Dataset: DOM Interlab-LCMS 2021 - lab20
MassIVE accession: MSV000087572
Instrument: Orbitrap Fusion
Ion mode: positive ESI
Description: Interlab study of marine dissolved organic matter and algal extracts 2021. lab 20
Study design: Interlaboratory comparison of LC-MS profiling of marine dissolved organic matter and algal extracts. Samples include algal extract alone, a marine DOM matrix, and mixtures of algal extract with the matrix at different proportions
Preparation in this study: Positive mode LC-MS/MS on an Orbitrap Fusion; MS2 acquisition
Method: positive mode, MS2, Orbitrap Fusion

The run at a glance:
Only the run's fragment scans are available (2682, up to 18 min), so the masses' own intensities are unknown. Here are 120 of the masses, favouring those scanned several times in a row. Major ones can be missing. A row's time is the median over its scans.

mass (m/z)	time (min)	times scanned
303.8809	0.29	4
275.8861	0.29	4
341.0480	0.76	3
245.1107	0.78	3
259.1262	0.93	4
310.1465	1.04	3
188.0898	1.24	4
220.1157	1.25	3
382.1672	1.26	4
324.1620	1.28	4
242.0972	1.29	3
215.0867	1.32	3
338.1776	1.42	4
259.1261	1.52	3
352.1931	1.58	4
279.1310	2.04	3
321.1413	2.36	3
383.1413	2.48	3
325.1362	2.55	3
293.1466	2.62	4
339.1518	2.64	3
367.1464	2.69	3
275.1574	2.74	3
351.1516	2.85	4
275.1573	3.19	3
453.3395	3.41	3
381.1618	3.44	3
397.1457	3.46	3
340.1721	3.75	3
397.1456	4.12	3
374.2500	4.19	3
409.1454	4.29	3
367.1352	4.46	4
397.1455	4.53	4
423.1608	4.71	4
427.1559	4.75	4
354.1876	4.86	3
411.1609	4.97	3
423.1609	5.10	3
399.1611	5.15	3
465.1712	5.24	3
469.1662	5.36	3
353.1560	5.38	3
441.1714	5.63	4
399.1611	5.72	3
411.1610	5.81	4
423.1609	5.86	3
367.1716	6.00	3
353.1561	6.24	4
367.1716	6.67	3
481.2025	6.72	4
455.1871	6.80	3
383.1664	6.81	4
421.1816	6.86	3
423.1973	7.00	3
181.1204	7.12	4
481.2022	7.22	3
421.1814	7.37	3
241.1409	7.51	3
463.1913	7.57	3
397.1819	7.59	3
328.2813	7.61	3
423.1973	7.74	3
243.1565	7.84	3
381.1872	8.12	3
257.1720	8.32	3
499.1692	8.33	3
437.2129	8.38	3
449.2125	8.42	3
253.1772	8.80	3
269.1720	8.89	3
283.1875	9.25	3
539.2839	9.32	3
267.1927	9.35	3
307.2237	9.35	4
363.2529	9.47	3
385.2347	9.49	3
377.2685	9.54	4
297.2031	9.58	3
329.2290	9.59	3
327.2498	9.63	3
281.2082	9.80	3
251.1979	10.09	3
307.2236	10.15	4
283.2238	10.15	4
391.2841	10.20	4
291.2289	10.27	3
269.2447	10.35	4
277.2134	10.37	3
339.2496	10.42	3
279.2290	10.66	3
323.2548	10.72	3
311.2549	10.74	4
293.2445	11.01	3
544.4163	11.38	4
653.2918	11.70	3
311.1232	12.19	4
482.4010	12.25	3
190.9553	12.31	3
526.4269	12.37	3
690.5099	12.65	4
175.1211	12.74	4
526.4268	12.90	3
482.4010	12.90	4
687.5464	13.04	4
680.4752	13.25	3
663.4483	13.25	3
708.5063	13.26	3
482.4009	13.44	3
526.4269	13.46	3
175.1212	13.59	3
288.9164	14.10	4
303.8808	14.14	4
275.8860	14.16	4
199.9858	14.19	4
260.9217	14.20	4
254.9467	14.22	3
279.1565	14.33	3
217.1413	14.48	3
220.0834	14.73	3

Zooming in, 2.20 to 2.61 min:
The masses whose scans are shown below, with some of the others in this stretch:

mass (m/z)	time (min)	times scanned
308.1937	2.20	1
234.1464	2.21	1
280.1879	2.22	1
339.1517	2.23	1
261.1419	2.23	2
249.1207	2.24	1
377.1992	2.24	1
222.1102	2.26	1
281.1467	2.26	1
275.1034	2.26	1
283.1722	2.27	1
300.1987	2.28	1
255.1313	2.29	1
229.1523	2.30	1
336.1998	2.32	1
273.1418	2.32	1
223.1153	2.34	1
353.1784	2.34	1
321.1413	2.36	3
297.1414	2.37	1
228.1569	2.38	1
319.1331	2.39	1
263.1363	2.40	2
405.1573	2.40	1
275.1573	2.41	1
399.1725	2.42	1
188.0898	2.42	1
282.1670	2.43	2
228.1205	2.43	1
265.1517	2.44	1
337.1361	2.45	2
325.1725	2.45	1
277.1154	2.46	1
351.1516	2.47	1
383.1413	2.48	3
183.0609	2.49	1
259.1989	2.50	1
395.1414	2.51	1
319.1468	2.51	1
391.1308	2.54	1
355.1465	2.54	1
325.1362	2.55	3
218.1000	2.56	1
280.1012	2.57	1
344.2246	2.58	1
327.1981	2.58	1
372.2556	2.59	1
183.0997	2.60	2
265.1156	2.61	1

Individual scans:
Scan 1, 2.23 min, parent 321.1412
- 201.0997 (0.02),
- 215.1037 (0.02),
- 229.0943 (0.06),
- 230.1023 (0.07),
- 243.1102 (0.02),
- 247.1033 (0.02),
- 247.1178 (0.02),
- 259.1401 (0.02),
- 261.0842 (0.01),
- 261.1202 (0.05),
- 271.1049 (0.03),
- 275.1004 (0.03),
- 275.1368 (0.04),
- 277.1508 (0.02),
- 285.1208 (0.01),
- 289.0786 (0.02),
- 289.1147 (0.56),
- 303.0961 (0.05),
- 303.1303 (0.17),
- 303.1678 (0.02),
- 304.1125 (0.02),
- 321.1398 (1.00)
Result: Ion formula C16H21N2O5+; adduct and structure open.
Assigned peaks: 229.0943 C13H13N2O2+ (loss of C3H8O3) | 230.1023 C13H14N2O2+• | 261.1202 C14H17N2O3+ (loss of C2H4O2) | 271.1049 C15H15N2O3+ | 275.1004 C14H15N2O4+ (loss of C2H6O) | 275.1368 C15H19N2O3+ (loss of CH2O2) | 289.1147 C15H17N2O4+ (loss of CH4O) | 303.1303 C16H19N2O4+ (loss of H2O) | 321.1398 C16H21N2O5+ (precursor)

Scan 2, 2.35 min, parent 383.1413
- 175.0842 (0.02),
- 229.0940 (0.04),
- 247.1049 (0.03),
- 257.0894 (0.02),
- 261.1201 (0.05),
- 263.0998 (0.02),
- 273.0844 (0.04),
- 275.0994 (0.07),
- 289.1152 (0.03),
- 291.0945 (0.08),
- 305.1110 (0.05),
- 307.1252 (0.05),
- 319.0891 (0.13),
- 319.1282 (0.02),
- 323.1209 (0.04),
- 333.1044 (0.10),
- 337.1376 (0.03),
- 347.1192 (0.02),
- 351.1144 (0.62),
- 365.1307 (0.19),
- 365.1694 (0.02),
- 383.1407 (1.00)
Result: Ion C17H23N2O8+, likely [M+H]+ of C17H22N2O8; structure open.
Assigned peaks: 229.0940 C13H13N2O2+ | 247.1049 C13H15N2O3+ | 261.1201 C14H17N2O3+ | 273.0844 C14H13N2O4+ | 275.0994 C14H15N2O4+ | 289.1152 C15H17N2O4+ (loss of C2H6O4) | 291.0945 C14H15N2O5+ (loss of C3H8O3) | 307.1252 C15H19N2O5+ (loss of C2H4O3) | 319.0891 C15H15N2O6+ | 323.1209 C15H19N2O6+ (loss of C2H4O2) | 333.1044 C16H17N2O6+ | 351.1144 C16H19N2O7+ (loss of CH4O) | 365.1307 C17H21N2O7+ (loss of H2O) | 383.1407 C17H23N2O8+ (precursor)

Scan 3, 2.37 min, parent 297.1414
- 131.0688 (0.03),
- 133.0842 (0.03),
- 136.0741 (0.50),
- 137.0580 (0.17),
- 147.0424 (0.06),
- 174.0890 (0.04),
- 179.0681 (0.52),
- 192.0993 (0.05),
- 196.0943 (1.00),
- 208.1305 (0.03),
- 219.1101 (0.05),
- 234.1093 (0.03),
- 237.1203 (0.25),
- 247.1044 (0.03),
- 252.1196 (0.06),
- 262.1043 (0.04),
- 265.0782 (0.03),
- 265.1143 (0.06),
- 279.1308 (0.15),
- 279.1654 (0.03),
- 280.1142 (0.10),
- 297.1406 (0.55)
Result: Ion C14H21N2O5+, likely [M+H]+ of C14H20N2O5; structure open.
Assigned peaks: 136.0741 C8H10NO+ | 137.0580 C8H9O2+ | 147.0424 C9H7O2+ | 179.0681 C10H11O3+ | 192.0993 C11H14NO2+ | 196.0943 C10H14NO3+ | 219.1101 C12H15N2O2+ (loss of C2H6O3) | 237.1203 C12H17N2O3+ (loss of C2H4O2) | 252.1196 C13H18NO4+ (loss of CH3NO) | 262.1043 C14H16NO4+ (loss of H2O + NH3) | 265.1143 C13H17N2O4+ (loss of CH4O) | 279.1308 C14H19N2O4+ (loss of H2O) | 280.1142 C14H18NO5+ (loss of NH3) | 297.1406 C14H21N2O5+ (precursor)

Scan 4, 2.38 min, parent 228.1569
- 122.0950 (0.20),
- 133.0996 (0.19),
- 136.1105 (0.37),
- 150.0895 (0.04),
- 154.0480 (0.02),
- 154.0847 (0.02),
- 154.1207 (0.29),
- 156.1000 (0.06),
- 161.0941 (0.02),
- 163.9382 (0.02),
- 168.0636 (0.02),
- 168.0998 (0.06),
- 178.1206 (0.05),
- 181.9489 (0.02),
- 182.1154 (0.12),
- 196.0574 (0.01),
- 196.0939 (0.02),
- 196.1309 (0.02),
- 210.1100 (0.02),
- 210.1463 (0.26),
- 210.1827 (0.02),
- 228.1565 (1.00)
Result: Ion C12H22NO3+, likely [M+H]+ of C12H21NO3; structure open.
Assigned peaks: 122.0950 C8H12N+ | 133.0996 C10H13+ | 136.1105 C9H14N+ (loss of C3H8O3) | 150.0895 C9H12NO+ | 154.0847 C8H12NO2+ (loss of C4H10O) | 154.1207 C9H16NO+ (loss of C3H6O2) | 156.1000 C8H14NO2+ (loss of C4H8O) | 161.0941 C11H13O+ | 168.0998 C9H14NO2+ (loss of C3H8O) | 178.1206 C11H16NO+ | 182.1154 C10H16NO2+ (loss of C2H6O) | 196.1309 C11H18NO2+ (loss of CH4O) | 210.1463 C12H20NO2+ (loss of H2O) | 228.1565 C12H22NO3+ (precursor)

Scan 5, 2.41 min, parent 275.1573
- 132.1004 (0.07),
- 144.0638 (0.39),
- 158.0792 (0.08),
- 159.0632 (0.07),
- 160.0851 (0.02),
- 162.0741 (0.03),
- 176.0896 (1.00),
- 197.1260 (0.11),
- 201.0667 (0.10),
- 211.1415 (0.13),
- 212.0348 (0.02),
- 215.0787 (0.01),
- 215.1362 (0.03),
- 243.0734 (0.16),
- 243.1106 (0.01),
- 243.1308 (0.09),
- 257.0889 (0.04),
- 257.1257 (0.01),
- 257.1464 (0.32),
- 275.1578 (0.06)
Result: Ion C12H23N2O5+, likely [M+H]+ of C12H22N2O5; structure open. Class: Carboxylic acids and derivatives.
Assigned peaks: 132.1004 C6H14NO2+ | 144.0638 C6H10NO3+ | 158.0792 C7H12NO3+ | 159.0632 C7H11O4+ | 176.0896 C7H14NO4+ (loss of C5H9NO) | 197.1260 C10H17N2O2+ (loss of C2H6O3) | 211.1415 C11H19N2O2+ (loss of CH2O2 + H2O) | 243.1308 C11H19N2O4+ (loss of CH4O) | 257.1464 C12H21N2O4+ (loss of H2O) | 275.1578 C12H23N2O5+ (precursor)

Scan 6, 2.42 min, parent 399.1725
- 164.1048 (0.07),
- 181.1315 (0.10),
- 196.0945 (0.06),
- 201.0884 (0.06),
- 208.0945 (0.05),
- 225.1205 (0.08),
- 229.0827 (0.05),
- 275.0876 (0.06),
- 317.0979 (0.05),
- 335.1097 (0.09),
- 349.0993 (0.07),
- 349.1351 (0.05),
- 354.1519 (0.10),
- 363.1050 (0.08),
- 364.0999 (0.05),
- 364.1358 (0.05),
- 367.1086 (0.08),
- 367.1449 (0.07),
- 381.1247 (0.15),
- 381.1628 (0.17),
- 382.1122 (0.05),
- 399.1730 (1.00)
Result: Losses from the precursor: CH4O to 367.1449, H2O + NH3 to 364.1358, CH3NO to 354.1519, C8H13NO5 to 196.0945. By mass alone: 164.1048 C10H14NO+. No confident formula. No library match.

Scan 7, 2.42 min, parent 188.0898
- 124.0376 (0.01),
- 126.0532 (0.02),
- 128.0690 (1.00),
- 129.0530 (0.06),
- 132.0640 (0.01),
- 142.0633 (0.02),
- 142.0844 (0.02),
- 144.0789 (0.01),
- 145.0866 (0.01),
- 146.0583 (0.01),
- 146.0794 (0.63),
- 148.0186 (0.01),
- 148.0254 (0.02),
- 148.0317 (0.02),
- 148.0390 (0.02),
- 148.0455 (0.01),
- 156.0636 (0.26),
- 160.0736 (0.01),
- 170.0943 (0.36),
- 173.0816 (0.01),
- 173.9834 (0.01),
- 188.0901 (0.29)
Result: Ion C8H14NO4+, likely [M+H]+ of C8H13NO4; structure open.
Assigned peaks: 128.0690 C6H10NO2+ (loss of C2H4O2) | 129.0530 C6H9O3+ (loss of C2H5NO) | 146.0794 C6H12NO3+ (loss of C2H2O) | 156.0636 C7H10NO3+ (loss of CH4O) | 188.0901 C8H14NO4+ (precursor)
Chance of each structure for C8H13NO4 [M+H]+: methyl (2S,4R)-1-acetyl-4-hydroxypyrrolidine-2-carboxylate, COC(=O)C1CC(O)CN1C(C)=O 0.09 | methyl (Z)-2-acetamido-4-methoxybut-2-enoate, COCC=C(NC(C)=O)C(=O)OC 0.06 | none of these 0.85

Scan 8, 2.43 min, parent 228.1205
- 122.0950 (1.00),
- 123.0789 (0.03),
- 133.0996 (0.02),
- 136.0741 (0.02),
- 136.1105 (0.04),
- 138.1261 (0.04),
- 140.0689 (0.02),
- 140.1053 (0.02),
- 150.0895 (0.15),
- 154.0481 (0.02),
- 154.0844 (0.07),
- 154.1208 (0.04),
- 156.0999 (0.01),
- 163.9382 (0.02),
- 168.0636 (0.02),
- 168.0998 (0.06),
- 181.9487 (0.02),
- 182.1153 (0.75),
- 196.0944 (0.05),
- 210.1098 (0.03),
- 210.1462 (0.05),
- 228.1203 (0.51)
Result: Ion C11H18NO4+, likely [M+H]+ of C11H17NO4; structure open. Class: Carboxylic acids and derivatives.
Assigned peaks: 122.0950 C8H12N+ | 150.0895 C9H12NO+ (loss of C2H6O3) | 154.0844 C8H12NO2+ (loss of C3H6O2) | 168.0998 C9H14NO2+ (loss of C2H4O2) | 182.1153 C10H16NO2+ (loss of CH2O2) | 196.0944 C10H14NO3+ (loss of CH4O) | 228.1203 C11H18NO4+ (precursor)
Chance of each structure for C11H17NO4 [M+H]+: C=C(C)C1CNC(C(=O)O)C1CC(=O)OC (in silico) 0.15 | none of these 0.85

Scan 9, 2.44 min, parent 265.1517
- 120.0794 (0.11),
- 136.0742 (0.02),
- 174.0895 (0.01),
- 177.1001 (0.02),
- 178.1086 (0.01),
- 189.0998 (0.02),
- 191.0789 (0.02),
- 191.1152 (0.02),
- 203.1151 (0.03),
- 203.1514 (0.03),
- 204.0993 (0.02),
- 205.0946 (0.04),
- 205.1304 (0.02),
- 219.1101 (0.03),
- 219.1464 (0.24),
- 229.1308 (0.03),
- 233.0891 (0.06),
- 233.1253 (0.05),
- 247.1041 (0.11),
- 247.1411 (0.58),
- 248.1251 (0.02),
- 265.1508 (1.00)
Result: Ion formula C14H21N2O3+; adduct and structure open.
Assigned peaks: 120.0794 C8H10N+ | 177.1001 C10H13N2O+ (loss of C4H8O2) | 203.1151 C12H15N2O+ (loss of C2H6O2) | 203.1514 C13H19N2+ (loss of CH2O3) | 205.0946 C11H13N2O2+ (loss of C3H8O) | 219.1101 C12H15N2O2+ (loss of C2H6O) | 219.1464 C13H19N2O+ (loss of CH2O2) | 229.1308 C14H17N2O+ (loss of 2 H2O) | 233.1253 C13H17N2O2+ (loss of CH4O) | 247.1411 C14H19N2O2+ (loss of H2O) | 248.1251 C14H18NO3+ (loss of NH3) | 265.1508 C14H21N2O3+ (precursor)

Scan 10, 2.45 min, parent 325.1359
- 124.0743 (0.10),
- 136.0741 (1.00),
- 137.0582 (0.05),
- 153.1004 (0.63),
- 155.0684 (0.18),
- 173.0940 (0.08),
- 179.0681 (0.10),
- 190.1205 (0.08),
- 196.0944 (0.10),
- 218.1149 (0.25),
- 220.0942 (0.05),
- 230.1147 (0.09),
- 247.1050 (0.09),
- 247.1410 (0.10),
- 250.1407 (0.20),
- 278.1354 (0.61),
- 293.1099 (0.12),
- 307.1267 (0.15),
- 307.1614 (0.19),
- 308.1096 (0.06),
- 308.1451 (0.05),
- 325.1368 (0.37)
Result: Ion C15H21N2O6+, likely [M+H]+ of C15H20N2O6; structure open. Class: Carboxylic acids and derivatives.
Assigned peaks: 124.0743 C7H10NO+ | 136.0741 C8H10NO+ | 137.0582 C8H9O2+ | 153.1004 C8H13N2O+ | 155.0684 C8H11O3+ | 173.0940 C12H13O+ | 179.0681 C10H11O3+ | 190.1205 C12H16NO+ | 196.0944 C10H14NO3+ | 218.1149 C13H16NO2+ | 220.0942 C12H14NO3+ | 230.1147 C14H16NO2+ (loss of CH5NO4) | 247.1050 C13H15N2O3+ (loss of C2H6O3) | 247.1410 C14H19N2O2+ (loss of CH2O4) | 250.1407 C14H20NO3+ (loss of CHNO3) | 293.1099 C14H17N2O5+ (loss of CH4O) | 308.1096 C15H18NO6+ (loss of NH3) | 325.1368 C15H21N2O6+ (precursor)
Chance of each structure for C15H20N2O6 [M+H]+: COC(=O)C(Cc1ccc(O)cc1)NC(=O)CCC(N)C(=O)O (in silico) 0.13 | none of these 0.87

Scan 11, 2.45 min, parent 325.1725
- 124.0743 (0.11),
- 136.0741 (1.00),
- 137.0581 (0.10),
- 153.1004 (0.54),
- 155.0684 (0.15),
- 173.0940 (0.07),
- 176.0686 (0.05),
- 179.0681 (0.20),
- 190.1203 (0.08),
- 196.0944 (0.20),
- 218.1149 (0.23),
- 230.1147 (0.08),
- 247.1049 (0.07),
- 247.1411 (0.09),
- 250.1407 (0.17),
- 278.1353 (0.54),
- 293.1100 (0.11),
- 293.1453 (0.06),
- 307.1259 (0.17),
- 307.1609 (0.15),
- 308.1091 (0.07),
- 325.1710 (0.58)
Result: Ion formula C16H25N2O5+; adduct and structure open.
Assigned peaks: 124.0743 C7H10NO+ | 136.0741 C8H10NO+ | 137.0581 C8H9O2+ | 153.1004 C8H13N2O+ | 155.0684 C8H11O3+ | 173.0940 C12H13O+ | 176.0686 C10H10NO2+ | 179.0681 C10H11O3+ | 190.1203 C12H16NO+ | 196.0944 C10H14NO3+ | 218.1149 C13H16NO2+ | 230.1147 C14H16NO2+ | 247.1049 C13H15N2O3+ | 247.1411 C14H19N2O2+ (loss of C2H6O3) | 250.1407 C14H20NO3+ (loss of C2H5NO2) | 278.1353 C15H20NO4+ (loss of CH5NO) | 293.1453 C15H21N2O4+ (loss of CH4O) | 307.1609 C16H23N2O4+ (loss of H2O) | 325.1710 C16H25N2O5+ (precursor)

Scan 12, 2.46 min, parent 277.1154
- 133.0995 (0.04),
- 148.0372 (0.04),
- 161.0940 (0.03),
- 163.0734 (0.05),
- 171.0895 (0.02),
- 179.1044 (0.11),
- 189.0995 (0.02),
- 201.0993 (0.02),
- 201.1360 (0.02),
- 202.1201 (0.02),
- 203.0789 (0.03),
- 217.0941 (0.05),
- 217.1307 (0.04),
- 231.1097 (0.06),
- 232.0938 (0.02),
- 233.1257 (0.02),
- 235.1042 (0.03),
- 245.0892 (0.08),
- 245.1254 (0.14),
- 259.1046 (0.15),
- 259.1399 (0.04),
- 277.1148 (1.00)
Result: Ion formula C14H17N2O4+; adduct and structure open.
Assigned peaks: 133.0995 C10H13+ | 148.0372 C8H6NO2+ | 161.0940 C11H13O+ | 163.0734 C10H11O2+ | 171.0895 C11H11N2+ | 179.1044 C11H15O2+ (loss of C3H2N2O2) | 189.0995 C11H13N2O+ (loss of C3H4O3) | 201.0993 C12H13N2O+ (loss of C2H4O3) | 202.1201 C13H16NO+ (loss of CHNO3) | 203.0789 C11H11N2O2+ (loss of C3H6O2) | 217.0941 C12H13N2O2+ (loss of C2H4O2) | 231.1097 C13H15N2O2+ (loss of CH2O2) | 232.0938 C13H14NO3+ (loss of CH3NO) | 233.1257 C13H17N2O2+ (loss of CO2) | 235.1042 C12H15N2O3+ (loss of C2H2O) | 245.0892 C13H13N2O3+ (loss of CH4O) | 259.1046 C14H15N2O3+ (loss of H2O) | 277.1148 C14H17N2O4+ (precursor)

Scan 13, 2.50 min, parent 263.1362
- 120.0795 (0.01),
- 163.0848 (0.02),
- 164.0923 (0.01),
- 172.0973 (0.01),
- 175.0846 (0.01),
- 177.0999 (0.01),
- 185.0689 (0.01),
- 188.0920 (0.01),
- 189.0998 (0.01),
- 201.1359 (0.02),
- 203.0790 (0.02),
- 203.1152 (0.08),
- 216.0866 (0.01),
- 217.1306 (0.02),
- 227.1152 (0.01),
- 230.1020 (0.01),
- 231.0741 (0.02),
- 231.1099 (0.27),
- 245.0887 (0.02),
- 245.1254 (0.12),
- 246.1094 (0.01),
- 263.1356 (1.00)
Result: Ion formula C14H19N2O3+; adduct and structure open.
Assigned peaks: 120.0795 C8H10N+ | 163.0848 C9H11N2O+ | 185.0689 C11H9N2O+ | 189.0998 C11H13N2O+ (loss of C3H6O2) | 201.1359 C13H17N2+ (loss of CH2O3) | 203.0790 C11H11N2O2+ (loss of C3H8O) | 203.1152 C12H15N2O+ (loss of C2H4O2) | 217.1306 C13H17N2O+ (loss of CH2O2) | 231.1099 C13H15N2O2+ (loss of CH4O) | 245.1254 C14H17N2O2+ (loss of H2O) | 263.1356 C14H19N2O3+ (precursor)

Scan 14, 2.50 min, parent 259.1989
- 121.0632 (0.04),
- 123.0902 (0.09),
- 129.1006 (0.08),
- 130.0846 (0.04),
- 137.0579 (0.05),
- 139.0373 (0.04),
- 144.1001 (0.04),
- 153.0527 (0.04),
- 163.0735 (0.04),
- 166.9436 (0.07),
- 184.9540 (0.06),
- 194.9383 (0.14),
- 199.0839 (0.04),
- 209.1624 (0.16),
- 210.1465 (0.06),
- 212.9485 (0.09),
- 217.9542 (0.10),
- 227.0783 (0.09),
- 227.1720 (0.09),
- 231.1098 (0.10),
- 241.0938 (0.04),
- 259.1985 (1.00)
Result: Ion formula probably C13H27N2O3+. The call may need more than this one scan.

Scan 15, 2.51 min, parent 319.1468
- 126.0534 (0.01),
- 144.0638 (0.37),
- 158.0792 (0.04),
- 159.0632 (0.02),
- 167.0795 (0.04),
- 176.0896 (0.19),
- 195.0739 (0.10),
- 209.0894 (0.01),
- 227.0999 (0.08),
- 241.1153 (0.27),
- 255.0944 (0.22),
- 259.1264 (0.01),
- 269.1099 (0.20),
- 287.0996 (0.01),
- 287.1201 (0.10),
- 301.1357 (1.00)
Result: Ion C13H23N2O7+, likely [M+H]+ of C13H22N2O7; structure open. Class: Carboxylic acids and derivatives.
Assigned peaks: 144.0638 C6H10NO3+ | 158.0792 C7H12NO3+ | 167.0795 C8H11N2O2+ | 176.0896 C7H14NO4+ | 227.0999 C10H15N2O4+ (loss of C3H8O3) | 241.1153 C11H17N2O4+ (loss of C2H6O3) | 255.0944 C11H15N2O5+ | 269.1099 C12H17N2O5+ | 287.1201 C12H19N2O6+ (loss of CH4O) | 301.1357 C13H21N2O6+ (loss of H2O)
Chance of each structure for C13H22N2O7 [M+H]+: COC(=O)CCC(N)C(=O)NC(CCC(=O)OC)C(=O)OC 0.27 | COC(=O)CCC(NC(=O)CCC(N)C(=O)OC)C(=O)OC 0.06 | none of these 0.67

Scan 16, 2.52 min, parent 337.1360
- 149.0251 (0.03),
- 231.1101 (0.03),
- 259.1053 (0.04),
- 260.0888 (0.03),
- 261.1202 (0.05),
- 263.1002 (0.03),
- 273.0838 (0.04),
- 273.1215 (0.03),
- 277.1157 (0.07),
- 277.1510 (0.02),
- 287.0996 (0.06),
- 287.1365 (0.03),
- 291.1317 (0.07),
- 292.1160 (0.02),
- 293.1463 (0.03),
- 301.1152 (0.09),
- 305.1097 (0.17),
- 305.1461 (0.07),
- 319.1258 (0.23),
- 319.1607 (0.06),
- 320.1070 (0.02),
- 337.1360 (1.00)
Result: Ion formula probably C16H21N2O6+.
Assigned peaks: 231.1101 C13H15N2O2+ | 259.1053 C14H15N2O3+ (loss of C2H6O3) | 260.0888 C14H14NO4+ (loss of C2H7NO2) | 261.1202 C14H17N2O3+ (loss of C2H4O3) | 263.1002 C13H15N2O4+ (loss of C3H6O2) | 273.0838 C14H13N2O4+ | 277.1157 C14H17N2O4+ (loss of C2H4O2) | 287.0996 C15H15N2O4+ | 293.1463 C15H21N2O4+ (loss of CO2) | 301.1152 C16H17N2O4+ (loss of 2 H2O) | 305.1097 C15H17N2O5+ (loss of CH4O) | 319.1258 C16H19N2O5+ (loss of H2O) | 337.1360 C16H21N2O6+ (precursor)

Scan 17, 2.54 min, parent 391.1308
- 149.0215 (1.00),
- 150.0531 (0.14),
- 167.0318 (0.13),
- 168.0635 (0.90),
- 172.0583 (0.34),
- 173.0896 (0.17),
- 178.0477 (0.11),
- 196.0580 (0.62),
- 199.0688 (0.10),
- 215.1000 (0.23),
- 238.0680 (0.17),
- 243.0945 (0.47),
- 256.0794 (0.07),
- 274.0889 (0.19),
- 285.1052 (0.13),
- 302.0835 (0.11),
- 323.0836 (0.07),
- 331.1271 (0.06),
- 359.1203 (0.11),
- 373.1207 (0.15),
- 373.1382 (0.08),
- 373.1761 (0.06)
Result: C15H23N2O10+ fits the precursor's mass; [M+H]+ of C15H22N2O10. Structure not assigned.
Assigned peaks: 149.0215 C8H5O3+ | 150.0531 C8H8NO2+ | 167.0318 C8H7O4+ | 168.0635 C8H10NO3+ | 172.0583 C7H10NO4+ | 173.0896 C7H13N2O3+ | 178.0477 C9H8NO3+ | 196.0580 C9H10NO4+ | 199.0688 C8H11N2O4+ | 215.1000 C9H15N2O4+ | 238.0680 C11H12NO5+ | 243.0945 C10H15N2O5+ | 256.0794 C11H14NO6+ | 274.0889 C11H16NO7+ | 285.1052 C12H17N2O6+ | 302.0835 C12H16NO8+ (loss of C3H7NO2) | 323.0836 C14H15N2O7+ | 373.1207 C15H21N2O9+ (loss of H2O)

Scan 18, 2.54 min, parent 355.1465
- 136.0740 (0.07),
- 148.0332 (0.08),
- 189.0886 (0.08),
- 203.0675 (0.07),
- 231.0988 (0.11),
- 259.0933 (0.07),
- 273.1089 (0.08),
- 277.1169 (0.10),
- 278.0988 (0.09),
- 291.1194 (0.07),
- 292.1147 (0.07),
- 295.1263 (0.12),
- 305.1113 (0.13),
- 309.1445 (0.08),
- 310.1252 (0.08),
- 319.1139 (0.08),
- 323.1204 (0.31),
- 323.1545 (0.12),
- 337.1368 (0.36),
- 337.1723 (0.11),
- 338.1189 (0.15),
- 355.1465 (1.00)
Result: Ion formula probably C16H23N2O7+.
Assigned peaks: 136.0740 C8H10NO+ | 189.0886 C12H13O2+ | 203.0675 C12H11O3+ | 231.0988 C14H15O3+ | 259.0933 C15H15O4+ | 278.0988 C14H16NO5+ (loss of C2H7NO2) | 292.1147 C15H18NO5+ (loss of CH5NO2) | 295.1263 C14H19N2O5+ (loss of C2H4O2) | 310.1252 C15H20NO6+ (loss of CH3NO) | 323.1204 C15H19N2O6+ (loss of CH4O) | 338.1189 C16H20NO7+ (loss of NH3) | 355.1465 C16H23N2O7+ (precursor)

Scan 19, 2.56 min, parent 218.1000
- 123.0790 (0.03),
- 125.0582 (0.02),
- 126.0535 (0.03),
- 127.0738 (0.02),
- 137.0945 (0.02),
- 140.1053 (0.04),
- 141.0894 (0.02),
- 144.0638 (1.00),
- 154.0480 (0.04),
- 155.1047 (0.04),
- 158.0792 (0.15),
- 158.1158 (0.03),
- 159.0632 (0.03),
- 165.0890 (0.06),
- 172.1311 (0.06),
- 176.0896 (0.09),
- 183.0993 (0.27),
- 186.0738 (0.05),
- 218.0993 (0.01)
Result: Ion C9H16NO5+, likely [M+H]+ of C9H15NO5; structure open. Class: Carboxylic acids and derivatives.
Assigned peaks: 140.1053 C8H14NO+ (loss of CH2O4) | 144.0638 C6H10NO3+ (loss of C3H6O2) | 158.0792 C7H12NO3+ (loss of C2H4O2) | 176.0896 C7H14NO4+ (loss of C2H2O) | 186.0738 C8H12NO4+ (loss of CH4O) | 218.0993 C9H16NO5+ (precursor)
Chance of each structure for C9H15NO5 [M+H]+: dimethyl (2S)-2-acetamidopentanedioate, COC(=O)CCC(NC(C)=O)C(=O)OC 0.45 | 2-(butanoylamino)pentanedioic acid, CCCC(=O)NC(CCC(=O)O)C(=O)O 0.16 | none of these 0.39

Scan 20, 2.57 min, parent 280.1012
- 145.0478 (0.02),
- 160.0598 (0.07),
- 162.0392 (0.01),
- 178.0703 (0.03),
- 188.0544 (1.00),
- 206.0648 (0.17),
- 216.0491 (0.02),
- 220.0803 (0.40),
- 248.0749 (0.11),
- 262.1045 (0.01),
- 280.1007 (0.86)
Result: Ion C11H14N5O4+, likely [M+H]+ of C11H13N5O4; structure open. Class: Carboxylic acids and derivatives.
Assigned peaks: 160.0598 C7H6N5+ | 188.0544 C8H6N5O+ (loss of C3H8O3) | 206.0648 C8H8N5O2+ (loss of C3H6O2) | 220.0803 C9H10N5O2+ (loss of C2H4O2) | 248.0749 C10H10N5O3+ (loss of CH4O) | 280.1007 C11H14N5O4+ (precursor)
Chance of each structure for C11H13N5O4 [M+H]+: COC(=O)CC(Nc1ncnc2nc[nH]c12)C(=O)OC (in silico) 0.17 | none of these 0.83

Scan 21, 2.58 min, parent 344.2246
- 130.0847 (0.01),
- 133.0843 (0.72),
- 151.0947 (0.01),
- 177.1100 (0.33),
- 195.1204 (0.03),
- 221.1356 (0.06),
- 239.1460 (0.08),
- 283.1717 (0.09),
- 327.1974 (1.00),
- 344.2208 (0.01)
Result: Best structure, with high confidence: heptaethylene glycol, OCCOCCOCCOCCOCCOCCOCCO (C14H30O8, [M+NH4]+).
Assigned peaks: 133.0843 C6H13O3+ (piece *CCOCCOCCO) | 177.1100 C8H17O4+ (piece *CCOCCOCCOCCO) | 239.1460 C10H23O6+ (piece *OCCOCCOCCOCCOCCO) | 283.1717 C12H27O7+ (piece *OCCOCCOCCOCCOCCOCCO) | 327.1974 C14H31O8+ (loss of NH3) | 344.2208 C14H34NO8+ (precursor)
Chance of each structure for C14H30O8 [M+NH4]+: heptaethylene glycol, OCCOCCOCCOCCOCCOCCOCCO 0.99 | none of these 0.01

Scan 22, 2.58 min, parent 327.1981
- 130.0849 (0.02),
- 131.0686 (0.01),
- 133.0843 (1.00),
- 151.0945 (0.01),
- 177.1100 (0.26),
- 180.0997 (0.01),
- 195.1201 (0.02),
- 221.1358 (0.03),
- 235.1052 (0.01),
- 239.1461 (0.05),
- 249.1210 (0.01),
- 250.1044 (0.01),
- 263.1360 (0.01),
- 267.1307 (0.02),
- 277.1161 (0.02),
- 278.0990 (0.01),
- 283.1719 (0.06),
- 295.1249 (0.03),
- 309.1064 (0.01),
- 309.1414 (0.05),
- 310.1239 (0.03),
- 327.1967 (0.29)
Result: Appears at about the same time as scan 21, and the two masses fit one molecule, C14H30O8, as [M+NH4]+ there and [M+H]+ here. So this ion is probably C14H31O8+.
Assigned peaks: 133.0843 C6H13O3+ | 177.1100 C8H17O4+ | 239.1461 C10H23O6+ (loss of C4H8O2) | 283.1719 C12H27O7+ (loss of C2H4O) | 327.1967 C14H31O8+ (precursor)

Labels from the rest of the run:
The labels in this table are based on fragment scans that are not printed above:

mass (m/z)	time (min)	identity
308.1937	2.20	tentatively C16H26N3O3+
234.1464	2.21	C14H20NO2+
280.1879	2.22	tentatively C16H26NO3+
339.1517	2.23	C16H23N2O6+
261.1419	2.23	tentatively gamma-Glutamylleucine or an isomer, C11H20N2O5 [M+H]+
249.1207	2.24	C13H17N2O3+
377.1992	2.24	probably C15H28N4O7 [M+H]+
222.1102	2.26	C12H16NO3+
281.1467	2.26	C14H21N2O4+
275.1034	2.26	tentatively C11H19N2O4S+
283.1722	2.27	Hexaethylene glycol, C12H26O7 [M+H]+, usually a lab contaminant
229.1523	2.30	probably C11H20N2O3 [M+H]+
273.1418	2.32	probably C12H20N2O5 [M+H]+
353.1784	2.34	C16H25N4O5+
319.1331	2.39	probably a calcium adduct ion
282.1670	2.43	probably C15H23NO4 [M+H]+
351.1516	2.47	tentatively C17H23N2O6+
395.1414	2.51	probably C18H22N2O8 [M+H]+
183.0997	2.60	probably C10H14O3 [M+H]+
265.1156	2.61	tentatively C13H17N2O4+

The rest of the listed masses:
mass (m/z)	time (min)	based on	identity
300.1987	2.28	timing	probably [M+NH4]+ of the molecule that gives 283.1722 (Hexaethylene glycol), usually a lab contaminant
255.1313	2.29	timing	probably [M+H-H2O]+ of the molecule that gives 273.1418 (C12H20N2O5)
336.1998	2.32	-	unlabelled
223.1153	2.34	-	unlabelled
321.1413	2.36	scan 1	C16H21N2O5+
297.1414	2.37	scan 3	probably C14H20N2O5 [M+H]+
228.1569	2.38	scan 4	probably C12H21NO3 [M+H]+
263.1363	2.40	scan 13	C14H19N2O3+
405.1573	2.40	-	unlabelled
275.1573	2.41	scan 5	probably C12H22N2O5 [M+H]+
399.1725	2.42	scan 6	unlabelled
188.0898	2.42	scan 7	probably C8H13NO4 [M+H]+
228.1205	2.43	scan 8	probably C11H17NO4 [M+H]+
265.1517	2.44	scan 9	C14H21N2O3+
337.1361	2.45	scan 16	tentatively C16H21N2O6+
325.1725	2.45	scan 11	C16H25N2O5+
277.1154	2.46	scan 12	C14H17N2O4+
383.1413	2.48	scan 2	probably C17H22N2O8 [M+H]+
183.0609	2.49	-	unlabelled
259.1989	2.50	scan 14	tentatively C13H27N2O3+
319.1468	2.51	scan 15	probably C13H22N2O7 [M+H]+
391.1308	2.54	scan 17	probably C15H22N2O10 [M+H]+
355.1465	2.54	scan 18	tentatively C16H23N2O7+
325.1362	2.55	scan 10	probably C15H20N2O6 [M+H]+
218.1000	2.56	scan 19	probably C9H15NO5 [M+H]+
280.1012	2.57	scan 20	probably C11H13N5O4 [M+H]+
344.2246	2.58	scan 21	heptaethylene glycol, C14H30O8 [M+NH4]+, usually a lab contaminant
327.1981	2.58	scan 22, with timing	probably [M+H]+ of the molecule that gives 344.2246 (heptaethylene glycol), usually a lab contaminant
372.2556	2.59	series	likely a PEG-type polymer or detergent, in a series with steps of C2H4O

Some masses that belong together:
- At 2.27 min, 2 masses probably come from one molecule, Hexaethylene glycol (C12H26O7), usually a lab contaminant: 283.1722 [M+H]+ and 300.1987 [M+NH4]+.
- At 2.32 min, 2 masses probably come from one molecule, C12H20N2O5: 273.1418 [M+H]+ and 255.1313 [M+H-H2O]+.
- At 2.58 min, 2 masses probably come from one molecule, heptaethylene glycol (C14H30O8), usually a lab contaminant: 344.2246 [M+NH4]+ and 327.1981 [M+H]+.